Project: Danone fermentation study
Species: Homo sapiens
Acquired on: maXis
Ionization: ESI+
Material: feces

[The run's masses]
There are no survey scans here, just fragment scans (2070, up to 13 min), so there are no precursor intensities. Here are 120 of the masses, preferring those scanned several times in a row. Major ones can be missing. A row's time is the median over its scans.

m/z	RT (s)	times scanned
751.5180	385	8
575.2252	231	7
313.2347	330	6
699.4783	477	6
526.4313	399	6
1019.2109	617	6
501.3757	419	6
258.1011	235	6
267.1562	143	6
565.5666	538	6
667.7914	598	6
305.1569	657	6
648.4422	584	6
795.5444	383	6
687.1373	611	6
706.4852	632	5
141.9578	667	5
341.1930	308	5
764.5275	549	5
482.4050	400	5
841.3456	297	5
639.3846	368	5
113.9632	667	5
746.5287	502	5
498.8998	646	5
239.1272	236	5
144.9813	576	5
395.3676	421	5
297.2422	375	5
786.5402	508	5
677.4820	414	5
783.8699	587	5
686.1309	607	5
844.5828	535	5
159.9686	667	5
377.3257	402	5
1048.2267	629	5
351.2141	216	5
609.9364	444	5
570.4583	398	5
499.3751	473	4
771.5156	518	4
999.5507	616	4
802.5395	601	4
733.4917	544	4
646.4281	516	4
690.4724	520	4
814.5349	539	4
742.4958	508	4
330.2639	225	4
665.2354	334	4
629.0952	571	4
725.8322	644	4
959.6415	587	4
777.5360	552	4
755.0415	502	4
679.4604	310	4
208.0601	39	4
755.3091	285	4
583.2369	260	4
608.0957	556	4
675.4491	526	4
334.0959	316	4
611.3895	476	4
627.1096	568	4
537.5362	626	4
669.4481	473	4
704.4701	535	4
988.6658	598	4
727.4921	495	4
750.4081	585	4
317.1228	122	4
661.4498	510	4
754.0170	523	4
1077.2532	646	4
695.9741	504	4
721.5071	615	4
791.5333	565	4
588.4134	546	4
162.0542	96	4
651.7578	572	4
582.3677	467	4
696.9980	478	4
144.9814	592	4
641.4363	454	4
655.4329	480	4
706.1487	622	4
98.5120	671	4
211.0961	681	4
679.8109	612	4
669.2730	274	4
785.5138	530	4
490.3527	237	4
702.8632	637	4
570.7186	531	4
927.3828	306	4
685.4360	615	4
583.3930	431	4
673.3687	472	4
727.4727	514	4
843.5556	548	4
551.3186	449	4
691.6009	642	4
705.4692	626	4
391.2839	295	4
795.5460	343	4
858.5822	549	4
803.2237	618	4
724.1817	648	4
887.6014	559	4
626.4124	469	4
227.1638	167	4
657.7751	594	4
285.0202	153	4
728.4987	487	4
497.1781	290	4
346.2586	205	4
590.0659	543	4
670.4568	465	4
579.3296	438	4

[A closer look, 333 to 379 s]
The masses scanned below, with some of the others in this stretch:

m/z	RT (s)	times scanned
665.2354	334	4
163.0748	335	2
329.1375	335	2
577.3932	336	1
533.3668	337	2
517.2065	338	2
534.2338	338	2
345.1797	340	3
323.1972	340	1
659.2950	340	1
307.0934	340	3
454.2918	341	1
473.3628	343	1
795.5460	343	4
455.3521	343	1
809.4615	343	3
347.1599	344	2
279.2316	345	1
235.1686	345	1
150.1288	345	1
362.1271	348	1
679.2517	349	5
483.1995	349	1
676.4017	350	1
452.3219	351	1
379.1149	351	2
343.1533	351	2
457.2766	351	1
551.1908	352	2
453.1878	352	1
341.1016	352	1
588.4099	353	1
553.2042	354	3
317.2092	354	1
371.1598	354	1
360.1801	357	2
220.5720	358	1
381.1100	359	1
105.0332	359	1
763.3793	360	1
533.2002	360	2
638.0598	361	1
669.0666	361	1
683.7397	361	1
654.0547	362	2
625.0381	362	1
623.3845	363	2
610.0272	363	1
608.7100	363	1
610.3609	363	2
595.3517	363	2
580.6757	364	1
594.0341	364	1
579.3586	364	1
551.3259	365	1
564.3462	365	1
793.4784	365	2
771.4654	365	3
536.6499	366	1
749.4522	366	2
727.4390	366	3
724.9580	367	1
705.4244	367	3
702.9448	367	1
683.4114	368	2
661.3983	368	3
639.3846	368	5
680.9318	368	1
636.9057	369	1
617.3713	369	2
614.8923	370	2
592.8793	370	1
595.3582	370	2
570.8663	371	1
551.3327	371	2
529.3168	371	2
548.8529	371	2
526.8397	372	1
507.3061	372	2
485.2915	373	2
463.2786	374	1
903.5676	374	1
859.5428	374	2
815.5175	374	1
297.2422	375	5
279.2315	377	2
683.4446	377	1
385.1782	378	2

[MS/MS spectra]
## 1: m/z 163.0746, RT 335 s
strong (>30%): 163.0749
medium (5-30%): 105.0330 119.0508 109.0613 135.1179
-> Ion formula probably C10H11O2+. Estimated probability 0.63.
Annotated peaks: 105.0330 = C7H5O+; 163.0749 = precursor

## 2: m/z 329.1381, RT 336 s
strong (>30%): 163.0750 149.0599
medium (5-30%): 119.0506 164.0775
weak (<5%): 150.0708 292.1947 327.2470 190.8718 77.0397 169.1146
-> Likely formula C19H20O5 ([M+H]+, ion C19H21O5+). A better scan would help confirm this. Estimated probability 0.74.
Annotated peaks: 149.0599 = C9H9O2+; 163.0750 = C10H11O2+

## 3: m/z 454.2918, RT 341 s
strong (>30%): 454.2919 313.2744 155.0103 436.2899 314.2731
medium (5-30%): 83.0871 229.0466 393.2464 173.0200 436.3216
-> [M+H]+ of LPE 16:0, C21H44NO7P (rule-based lipid annotation). The spectrum gives chain length, not branching or attachment site.
Annotated peaks: 155.0103 = C3H8O5P+; 173.0200 = C3H10O6P+; 229.0466 = C6H14O7P+; 313.2744 = C19H37O3+; 454.2919 = precursor

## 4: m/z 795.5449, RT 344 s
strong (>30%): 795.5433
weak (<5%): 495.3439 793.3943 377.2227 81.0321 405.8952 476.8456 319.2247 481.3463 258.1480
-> Ion formula probably C39H80NaO14+. Another ion of the same compound would help confirm this.

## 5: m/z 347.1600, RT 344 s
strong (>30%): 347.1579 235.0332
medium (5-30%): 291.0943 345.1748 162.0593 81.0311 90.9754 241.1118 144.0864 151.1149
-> Ion formula probably C14H29NaO6P+. A better scan would help confirm this.

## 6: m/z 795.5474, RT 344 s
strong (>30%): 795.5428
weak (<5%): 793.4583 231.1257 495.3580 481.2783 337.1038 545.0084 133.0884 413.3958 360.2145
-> Ion formula probably C39H80NaO14+. Another ion of the same compound would help confirm this.

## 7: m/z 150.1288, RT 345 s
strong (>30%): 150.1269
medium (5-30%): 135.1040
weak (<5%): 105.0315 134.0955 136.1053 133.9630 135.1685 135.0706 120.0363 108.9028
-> Ion formula C10H16N+; adduct and structure open. Estimated probability 0.90.
Annotated peaks: 134.0955 = C9H12N+; 135.1040 = C9H13N+•; 150.1269 = precursor

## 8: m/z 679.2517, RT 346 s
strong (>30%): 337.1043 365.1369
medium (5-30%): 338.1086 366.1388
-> Ion formula probably C38H40NaO10+. Another ion of the same compound would help confirm this. Estimated probability 0.73.
Annotated peaks: 337.1043 = C18H18NaO5+

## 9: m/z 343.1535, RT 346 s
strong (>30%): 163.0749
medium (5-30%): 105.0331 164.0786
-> Likely Di(propylene glycol) dibenzoate, CC(COCC(C)OC(=O)c1ccccc1)OC(=O)c1ccccc1 or a close isomer (C20H22O5, [M+H]+). Estimated probability 0.84. Likely class: Benzene and substituted derivatives.
Annotated peaks: 105.0331 = C7H5O+; 163.0749 = C10H11O2+
Chance of each structure for C20H22O5 [M+H]+: Di(propylene glycol) dibenzoate, CC(COCC(C)OC(=O)c1ccccc1)OC(=O)c1ccccc1 (34%); 2-(2-benzoyloxypropoxy)propyl benzoate, CC(COC(=O)c1ccccc1)OCC(C)OC(=O)c1ccccc1 (11%); 3-(3-benzoyloxypropoxy)propyl benzoate, O=C(OCCCOCCCOC(=O)c1ccccc1)c1ccccc1 (10%); 2-(1-benzoyloxypropan-2-yloxy)propyl benzoate, CC(COC(=O)c1ccccc1)OC(C)COC(=O)c1ccccc1 (9%); something else (36%)

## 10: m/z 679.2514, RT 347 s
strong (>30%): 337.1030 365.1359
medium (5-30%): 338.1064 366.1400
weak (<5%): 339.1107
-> Ion formula probably C38H40NaO10+. Another ion of the same compound would help confirm this. Estimated probability 0.61.
Annotated peaks: 337.1030 = C18H18NaO5+

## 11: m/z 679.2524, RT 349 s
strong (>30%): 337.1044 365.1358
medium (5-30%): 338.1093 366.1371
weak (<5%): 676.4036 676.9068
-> Ion formula probably C38H40NaO10+. Another ion of the same compound would help confirm this. Estimated probability 0.69.
Annotated peaks: 337.1044 = C18H18NaO5+

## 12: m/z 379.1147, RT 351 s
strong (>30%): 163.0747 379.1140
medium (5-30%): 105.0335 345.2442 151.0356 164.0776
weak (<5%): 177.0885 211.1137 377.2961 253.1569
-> Ion formula probably C20H20NaO6+. Estimated probability 0.77.
Annotated peaks: 105.0335 = C7H5O+; 151.0356 = C6H8NaO3+; 163.0747 = C10H11O2+; 177.0885 = C9H14NaO2+; 379.1140 = precursor

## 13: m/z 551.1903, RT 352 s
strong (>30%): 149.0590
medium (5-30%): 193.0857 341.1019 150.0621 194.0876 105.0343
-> Likely formula C30H30O10 ([M+H]+, ion C30H31O10+). Estimated probability 0.98. Likely class: Benzene and substituted derivatives.
Annotated peaks: 105.0343 = C7H5O+; 149.0590 = C9H9O2+; 193.0857 = C11H13O3+; 341.1019 = C19H17O6+
Chance of each structure for C30H30O10 [M+H]+: O=C(OCCOCCOC(=O)c1ccccc1C(=O)OCCOCCOC(=O)c1ccccc1)c1ccccc1 (in silico) (22%); something else (78%)

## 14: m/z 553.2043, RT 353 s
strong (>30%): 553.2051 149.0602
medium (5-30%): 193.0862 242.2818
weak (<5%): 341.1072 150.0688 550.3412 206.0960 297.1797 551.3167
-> Likely formula C28H34O10 ([M+Na]+, ion C28H34NaO10+). Estimated probability 0.75. Likely class: Benzene and substituted derivatives.
Annotated peaks: 149.0602 = C9H9O2+; 193.0862 = C11H13O3+; 553.2051 = precursor
Chance of each structure for C28H34O10 [M+Na]+: bis[2-(2-benzoyloxyethoxy)ethyl] hexanedioate, O=C(CCCCC(=O)OCCOCCOC(=O)c1ccccc1)OCCOCCOC(=O)c1ccccc1 (38%); something else (62%)

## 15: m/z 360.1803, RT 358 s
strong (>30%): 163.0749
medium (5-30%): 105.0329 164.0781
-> Tentatively Di(propylene glycol) dibenzoate, CC(COCC(C)OC(=O)c1ccccc1)OC(=O)c1ccccc1 (C20H22O5, [M+NH4]+). Estimated probability 0.51. Likely class: Benzene and substituted derivatives.
Annotated peaks: 105.0329 = C7H5O+; 163.0749 = C10H11O2+
Chance of each structure for C20H22O5 [M+NH4]+: Di(propylene glycol) dibenzoate, CC(COCC(C)OC(=O)c1ccccc1)OC(=O)c1ccccc1 (51%); 2-(2-benzoyloxypropoxy)propyl benzoate, CC(COC(=O)c1ccccc1)OCC(C)OC(=O)c1ccccc1 (14%); 2-(1-benzoyloxypropan-2-yloxy)propyl benzoate, CC(COC(=O)c1ccccc1)OC(C)COC(=O)c1ccccc1 (6%); 3-(3-benzoyloxypropoxy)propyl benzoate, O=C(OCCCOCCCOC(=O)c1ccccc1)c1ccccc1 (4%); something else (25%)

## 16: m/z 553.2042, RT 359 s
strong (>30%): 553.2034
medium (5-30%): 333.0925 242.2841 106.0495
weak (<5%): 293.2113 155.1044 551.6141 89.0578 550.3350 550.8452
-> Ion formula probably C28H34NaO10+. A better scan would help confirm this.

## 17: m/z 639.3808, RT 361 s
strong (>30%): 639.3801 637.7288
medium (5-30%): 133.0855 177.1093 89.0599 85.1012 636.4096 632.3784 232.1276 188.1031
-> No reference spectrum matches. Formula: undetermined. By mass alone: 89.0599 C4H9O2+, 85.1012 C6H13+. Commonly read as 89.0599 (polyethylene glycol unit), though other structures fit.

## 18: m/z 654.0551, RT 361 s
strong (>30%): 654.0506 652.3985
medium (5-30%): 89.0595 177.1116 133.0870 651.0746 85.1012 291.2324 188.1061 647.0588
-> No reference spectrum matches. Formula: undetermined. By mass alone: 89.0595 C4H9O2+, 85.1012 C6H13+. Commonly read as 89.0595 (polyethylene glycol unit), though other structures fit.

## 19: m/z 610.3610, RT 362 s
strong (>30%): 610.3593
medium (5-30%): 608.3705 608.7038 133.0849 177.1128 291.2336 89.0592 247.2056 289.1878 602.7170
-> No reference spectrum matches. Formula: undetermined. By mass alone: 89.0592 C4H9O2+. Commonly read as 89.0592 (polyethylene glycol unit), though other structures fit.

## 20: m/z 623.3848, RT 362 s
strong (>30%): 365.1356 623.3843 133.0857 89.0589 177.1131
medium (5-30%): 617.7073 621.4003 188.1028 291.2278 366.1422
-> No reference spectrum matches. Formula: undetermined. By mass alone: 89.0589 C4H9O2+. Commonly read as 89.0589 (polyethylene glycol unit), though other structures fit.

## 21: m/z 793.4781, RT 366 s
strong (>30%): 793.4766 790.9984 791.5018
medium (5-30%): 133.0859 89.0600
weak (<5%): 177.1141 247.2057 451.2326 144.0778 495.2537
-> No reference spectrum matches. Formula: undetermined. By mass alone: 133.0859 C6H13O3+, 89.0600 C4H9O2+. Commonly read as 133.0859 (polyethylene glycol unit), 89.0600 (polyethylene glycol unit), though other structures fit.

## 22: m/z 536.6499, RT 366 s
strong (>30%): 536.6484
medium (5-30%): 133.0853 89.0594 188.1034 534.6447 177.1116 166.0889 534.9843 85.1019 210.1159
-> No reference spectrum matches. Formula: undetermined. By mass alone: 89.0594 C4H9O2+, 85.1019 C6H13+. Commonly read as 89.0594 (polyethylene glycol unit), though other structures fit.

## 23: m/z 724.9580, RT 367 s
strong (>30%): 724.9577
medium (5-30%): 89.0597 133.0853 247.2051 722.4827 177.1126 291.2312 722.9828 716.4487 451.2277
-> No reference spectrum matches. Formula: undetermined. By mass alone: 89.0597 C4H9O2+. Commonly read as 89.0597 (polyethylene glycol unit), though other structures fit.

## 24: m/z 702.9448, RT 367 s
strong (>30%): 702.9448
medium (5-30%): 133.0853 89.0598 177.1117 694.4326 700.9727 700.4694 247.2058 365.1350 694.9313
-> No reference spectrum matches. Formula: undetermined. By mass alone: 89.0598 C4H9O2+. Commonly read as 89.0598 (polyethylene glycol unit), though other structures fit.

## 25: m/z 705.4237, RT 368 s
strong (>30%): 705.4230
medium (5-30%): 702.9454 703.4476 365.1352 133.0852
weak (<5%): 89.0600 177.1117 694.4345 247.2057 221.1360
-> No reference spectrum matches. Formula: undetermined. By mass alone: 89.0600 C4H9O2+.

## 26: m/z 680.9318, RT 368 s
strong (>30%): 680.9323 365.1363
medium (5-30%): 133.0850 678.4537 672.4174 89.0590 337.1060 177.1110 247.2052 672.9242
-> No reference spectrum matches. Formula: undetermined. By mass alone: 89.0590 C4H9O2+. Commonly read as 89.0590 (polyethylene glycol unit), though other structures fit.

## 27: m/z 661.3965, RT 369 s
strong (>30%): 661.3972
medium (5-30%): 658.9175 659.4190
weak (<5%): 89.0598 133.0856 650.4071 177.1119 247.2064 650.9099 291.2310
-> Ion formula probably C30H61O15+.

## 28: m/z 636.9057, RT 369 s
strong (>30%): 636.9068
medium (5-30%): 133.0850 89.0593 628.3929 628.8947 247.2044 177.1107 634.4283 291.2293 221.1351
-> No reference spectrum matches. Formula: undetermined. By mass alone: 89.0593 C4H9O2+. Commonly read as 89.0593 (polyethylene glycol unit), though other structures fit.

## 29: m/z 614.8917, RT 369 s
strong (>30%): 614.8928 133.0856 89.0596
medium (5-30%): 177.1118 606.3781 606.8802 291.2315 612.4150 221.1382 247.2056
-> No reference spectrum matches. Formula: undetermined. By mass alone: 89.0596 C4H9O2+. Commonly read as 89.0596 (polyethylene glycol unit), though other structures fit.

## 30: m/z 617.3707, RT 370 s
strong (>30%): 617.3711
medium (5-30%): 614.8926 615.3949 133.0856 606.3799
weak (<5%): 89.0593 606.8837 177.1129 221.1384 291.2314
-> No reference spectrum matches. Formula: undetermined. By mass alone: 89.0593 C4H9O2+. Commonly read as 89.0593 (polyethylene glycol unit), though other structures fit.

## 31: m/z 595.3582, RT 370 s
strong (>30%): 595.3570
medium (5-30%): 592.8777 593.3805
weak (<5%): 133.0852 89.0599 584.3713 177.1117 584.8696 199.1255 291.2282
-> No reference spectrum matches. Formula: undetermined. By mass alone: 89.0599 C4H9O2+. Commonly read as 89.0599 (polyethylene glycol unit), though other structures fit.

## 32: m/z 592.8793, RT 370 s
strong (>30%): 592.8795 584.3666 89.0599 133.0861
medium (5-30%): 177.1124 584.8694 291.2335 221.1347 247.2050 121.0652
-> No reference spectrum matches. Formula: undetermined. By mass alone: 133.0861 C6H13O3+, 121.0652 C8H9O+, 89.0599 C4H9O2+. Commonly read as 133.0861 (polyethylene glycol unit), 89.0599 (polyethylene glycol unit), though other structures fit.

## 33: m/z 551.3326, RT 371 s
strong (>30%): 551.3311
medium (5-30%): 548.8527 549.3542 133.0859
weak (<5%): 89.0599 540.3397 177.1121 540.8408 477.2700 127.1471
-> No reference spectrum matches. Formula: undetermined. By mass alone: 133.0859 C6H13O3+, 127.1471 C9H19+, 89.0599 C4H9O2+. Commonly read as 133.0859 (polyethylene glycol unit), 89.0599 (polyethylene glycol unit), though other structures fit.

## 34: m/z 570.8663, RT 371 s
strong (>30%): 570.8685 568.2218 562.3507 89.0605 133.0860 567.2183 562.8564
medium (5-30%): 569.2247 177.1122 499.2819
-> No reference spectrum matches. Formula: undetermined. By mass alone: 133.0860 C6H13O3+. Commonly read as 133.0860 (polyethylene glycol unit), though other structures fit.

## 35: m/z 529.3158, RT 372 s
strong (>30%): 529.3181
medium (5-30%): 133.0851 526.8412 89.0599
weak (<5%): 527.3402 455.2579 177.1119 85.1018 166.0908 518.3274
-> Ion formula probably C31H45O7+. A better scan would help confirm this.

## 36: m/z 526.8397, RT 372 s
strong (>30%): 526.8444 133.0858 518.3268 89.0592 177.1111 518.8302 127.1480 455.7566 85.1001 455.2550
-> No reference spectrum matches. Formula: undetermined. By mass alone: 127.1480 C9H19+, 89.0592 C4H9O2+. Commonly read as 89.0592 (polyethylene glycol unit), though other structures fit.

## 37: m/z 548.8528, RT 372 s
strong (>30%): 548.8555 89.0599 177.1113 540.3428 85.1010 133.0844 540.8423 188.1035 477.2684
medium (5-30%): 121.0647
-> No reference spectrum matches. Formula: undetermined. By mass alone: 89.0599 C4H9O2+, 85.1010 C6H13+. Commonly read as 89.0599 (polyethylene glycol unit), though other structures fit.

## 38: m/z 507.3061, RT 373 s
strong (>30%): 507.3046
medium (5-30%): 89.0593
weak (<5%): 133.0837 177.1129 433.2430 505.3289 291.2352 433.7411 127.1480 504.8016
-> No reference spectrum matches. Formula: undetermined. By mass alone: 127.1480 C9H19+, 89.0593 C4H9O2+. Commonly read as 89.0593 (polyethylene glycol unit), though other structures fit.

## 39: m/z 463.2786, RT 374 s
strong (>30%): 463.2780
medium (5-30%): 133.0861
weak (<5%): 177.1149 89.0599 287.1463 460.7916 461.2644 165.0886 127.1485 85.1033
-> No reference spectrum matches. Formula: undetermined. By mass alone: 133.0861 C6H13O3+, 127.1485 C9H19+, 89.0599 C4H9O2+. Commonly read as 133.0861 (polyethylene glycol unit), 89.0599 (polyethylene glycol unit), though other structures fit.

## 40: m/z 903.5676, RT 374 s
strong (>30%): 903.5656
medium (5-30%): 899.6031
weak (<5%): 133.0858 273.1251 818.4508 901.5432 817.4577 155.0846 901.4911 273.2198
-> Ion formula probably C45H84NaO16+. Another ion of the same compound would help confirm this.

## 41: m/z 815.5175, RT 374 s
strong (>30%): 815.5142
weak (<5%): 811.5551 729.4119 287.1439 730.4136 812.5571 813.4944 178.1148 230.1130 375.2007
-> Ion formula probably C41H76NaO14+. Another ion of the same compound would help confirm this.

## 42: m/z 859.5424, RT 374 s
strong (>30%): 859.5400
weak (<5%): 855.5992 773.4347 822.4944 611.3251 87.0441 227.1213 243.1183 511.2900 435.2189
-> Ion formula probably C43H80NaO15+. A better scan would help confirm this.

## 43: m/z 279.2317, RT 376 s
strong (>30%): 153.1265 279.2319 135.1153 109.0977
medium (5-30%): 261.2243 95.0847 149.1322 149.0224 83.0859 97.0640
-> Ion formula C18H31O2+; adduct and structure open. Estimated probability 1.00.
Annotated peaks: 83.0859 = C6H11+; 95.0847 = C7H11+; 97.0640 = C6H9O+; 149.1322 = C11H17+; 153.1265 = C10H17O+; 279.2319 = precursor

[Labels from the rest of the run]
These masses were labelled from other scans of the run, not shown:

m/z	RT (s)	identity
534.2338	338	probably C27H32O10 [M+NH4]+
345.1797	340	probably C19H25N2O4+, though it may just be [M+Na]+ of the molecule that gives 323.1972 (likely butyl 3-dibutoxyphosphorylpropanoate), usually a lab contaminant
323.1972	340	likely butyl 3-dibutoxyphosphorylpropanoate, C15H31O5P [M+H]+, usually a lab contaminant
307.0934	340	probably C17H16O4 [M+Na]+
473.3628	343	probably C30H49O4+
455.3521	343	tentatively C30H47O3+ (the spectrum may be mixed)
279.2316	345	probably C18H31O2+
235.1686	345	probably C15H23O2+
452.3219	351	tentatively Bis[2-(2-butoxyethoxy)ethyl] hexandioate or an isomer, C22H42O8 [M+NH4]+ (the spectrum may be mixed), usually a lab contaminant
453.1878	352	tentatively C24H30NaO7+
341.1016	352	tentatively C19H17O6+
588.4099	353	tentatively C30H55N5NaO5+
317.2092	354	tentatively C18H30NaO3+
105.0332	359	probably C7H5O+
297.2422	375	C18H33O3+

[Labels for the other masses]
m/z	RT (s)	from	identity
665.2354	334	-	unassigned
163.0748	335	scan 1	tentatively C10H11O2+
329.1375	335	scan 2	probably C19H20O5 [M+H]+
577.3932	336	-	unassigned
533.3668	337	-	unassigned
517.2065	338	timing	probably [M+H]+ of the molecule that gives 534.2338 (C27H32O10)
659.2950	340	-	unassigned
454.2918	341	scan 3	LPE 16:0, C21H44NO7P [M+H]+
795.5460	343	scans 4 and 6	tentatively C39H80NaO14+
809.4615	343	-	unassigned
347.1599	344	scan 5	tentatively C14H29NaO6P+
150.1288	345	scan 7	C10H16N+
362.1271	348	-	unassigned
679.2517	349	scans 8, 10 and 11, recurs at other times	tentatively C38H40NaO10+ (perhaps background, or a peak's tail)
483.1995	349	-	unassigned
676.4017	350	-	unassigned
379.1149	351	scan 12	tentatively C20H20NaO6+
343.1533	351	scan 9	likely Di(propylene glycol) dibenzoate or an isomer, C20H22O5 [M+H]+, usually a lab contaminant
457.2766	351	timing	probably [M+Na]+ of the molecule that gives 452.3219 (tentatively Bis[2-(2-butoxyethoxy)ethyl] hexandioate or an isomer), usually a lab contaminant
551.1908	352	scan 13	probably C30H30O10 [M+H]+
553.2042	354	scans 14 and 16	probably C28H34O10 [M+Na]+
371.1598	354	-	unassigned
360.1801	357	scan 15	tentatively Di(propylene glycol) dibenzoate, C20H22O5 [M+NH4]+, usually a lab contaminant
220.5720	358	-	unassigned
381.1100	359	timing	probably [M+K]+ of the molecule that gives 360.1801 (tentatively Di(propylene glycol) dibenzoate), usually a lab contaminant
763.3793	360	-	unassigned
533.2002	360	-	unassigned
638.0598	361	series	probably an ethoxylated polymer, in a series 44.026 Da apart in neutral mass
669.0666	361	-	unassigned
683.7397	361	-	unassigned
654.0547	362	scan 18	unassigned
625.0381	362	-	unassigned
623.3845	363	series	probably an ethoxylated polymer, in a series 44.026 Da apart in neutral mass
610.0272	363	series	probably an ethoxylated polymer, in a series 44.026 Da apart in neutral mass
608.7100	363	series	probably an ethoxylated polymer, in a series 44.026 Da apart in neutral mass
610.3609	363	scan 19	unassigned
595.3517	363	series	probably an ethoxylated polymer, in a series 44.026 Da apart in neutral mass
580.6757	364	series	probably an ethoxylated polymer, in a series 44.026 Da apart in neutral mass
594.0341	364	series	probably an ethoxylated polymer, in a series 44.026 Da apart in neutral mass
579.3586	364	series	probably an ethoxylated polymer, in a series 44.026 Da apart in neutral mass
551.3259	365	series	probably an ethoxylated polymer, in a series 44.026 Da apart in neutral mass
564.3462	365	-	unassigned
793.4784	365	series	probably an ethoxylated polymer, in a series 44.026 Da apart in neutral mass
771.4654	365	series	probably an ethoxylated polymer, in a series 44.026 Da apart in neutral mass
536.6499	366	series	probably an ethoxylated polymer, in a series 44.026 Da apart in neutral mass
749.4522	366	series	probably an ethoxylated polymer, in a series 44.026 Da apart in neutral mass
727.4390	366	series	probably an ethoxylated polymer, in a series 44.026 Da apart in neutral mass
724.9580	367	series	probably an ethoxylated polymer, in a series 44.026 Da apart in neutral mass
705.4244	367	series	probably an ethoxylated polymer, in a series 44.026 Da apart in neutral mass
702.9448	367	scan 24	unassigned
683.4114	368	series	probably an ethoxylated polymer, in a series 44.026 Da apart in neutral mass
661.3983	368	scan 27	tentatively C30H61O15+, in a PEG-type series, so probably a contaminant
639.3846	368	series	probably an ethoxylated polymer, in a series 44.026 Da apart in neutral mass
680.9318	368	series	probably an ethoxylated polymer, in a series 44.026 Da apart in neutral mass
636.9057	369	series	probably an ethoxylated polymer, in a series 44.026 Da apart in neutral mass
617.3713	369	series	probably an ethoxylated polymer, in a series 44.026 Da apart in neutral mass
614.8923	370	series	probably an ethoxylated polymer, in a series 44.026 Da apart in neutral mass
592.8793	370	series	probably an ethoxylated polymer, in a series 44.026 Da apart in neutral mass
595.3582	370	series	probably an ethoxylated polymer, in a series 44.026 Da apart in neutral mass
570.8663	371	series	probably an ethoxylated polymer, in a series 44.026 Da apart in neutral mass
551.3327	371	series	probably an ethoxylated polymer, in a series 44.026 Da apart in neutral mass
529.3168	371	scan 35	tentatively C31H45O7+
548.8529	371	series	probably an ethoxylated polymer, in a series 44.026 Da apart in neutral mass
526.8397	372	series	probably an ethoxylated polymer, in a series 44.026 Da apart in neutral mass
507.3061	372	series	probably an ethoxylated polymer, in a series 44.026 Da apart in neutral mass
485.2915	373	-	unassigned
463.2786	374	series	probably an ethoxylated polymer, in a series 44.026 Da apart in neutral mass
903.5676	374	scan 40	tentatively C45H84NaO16+
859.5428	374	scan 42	tentatively C43H80NaO15+
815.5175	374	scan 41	tentatively C41H76NaO14+
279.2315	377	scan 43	C18H31O2+
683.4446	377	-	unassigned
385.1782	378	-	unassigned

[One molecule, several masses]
- At 338 s, 2 masses probably come from one molecule, C27H32O10: 534.2338 [M+NH4]+ and 517.2065 [M+H]+.
- At 351 s, 2 masses probably come from one molecule, tentatively Bis[2-(2-butoxyethoxy)ethyl] hexandioate or an isomer (C22H42O8), usually a lab contaminant: 452.3219 [M+NH4]+ and 457.2766 [M+Na]+.
- At 357 s, 2 masses probably come from one molecule, tentatively Di(propylene glycol) dibenzoate (C20H22O5), usually a lab contaminant: 360.1801 [M+NH4]+ and 381.1100 [M+K]+.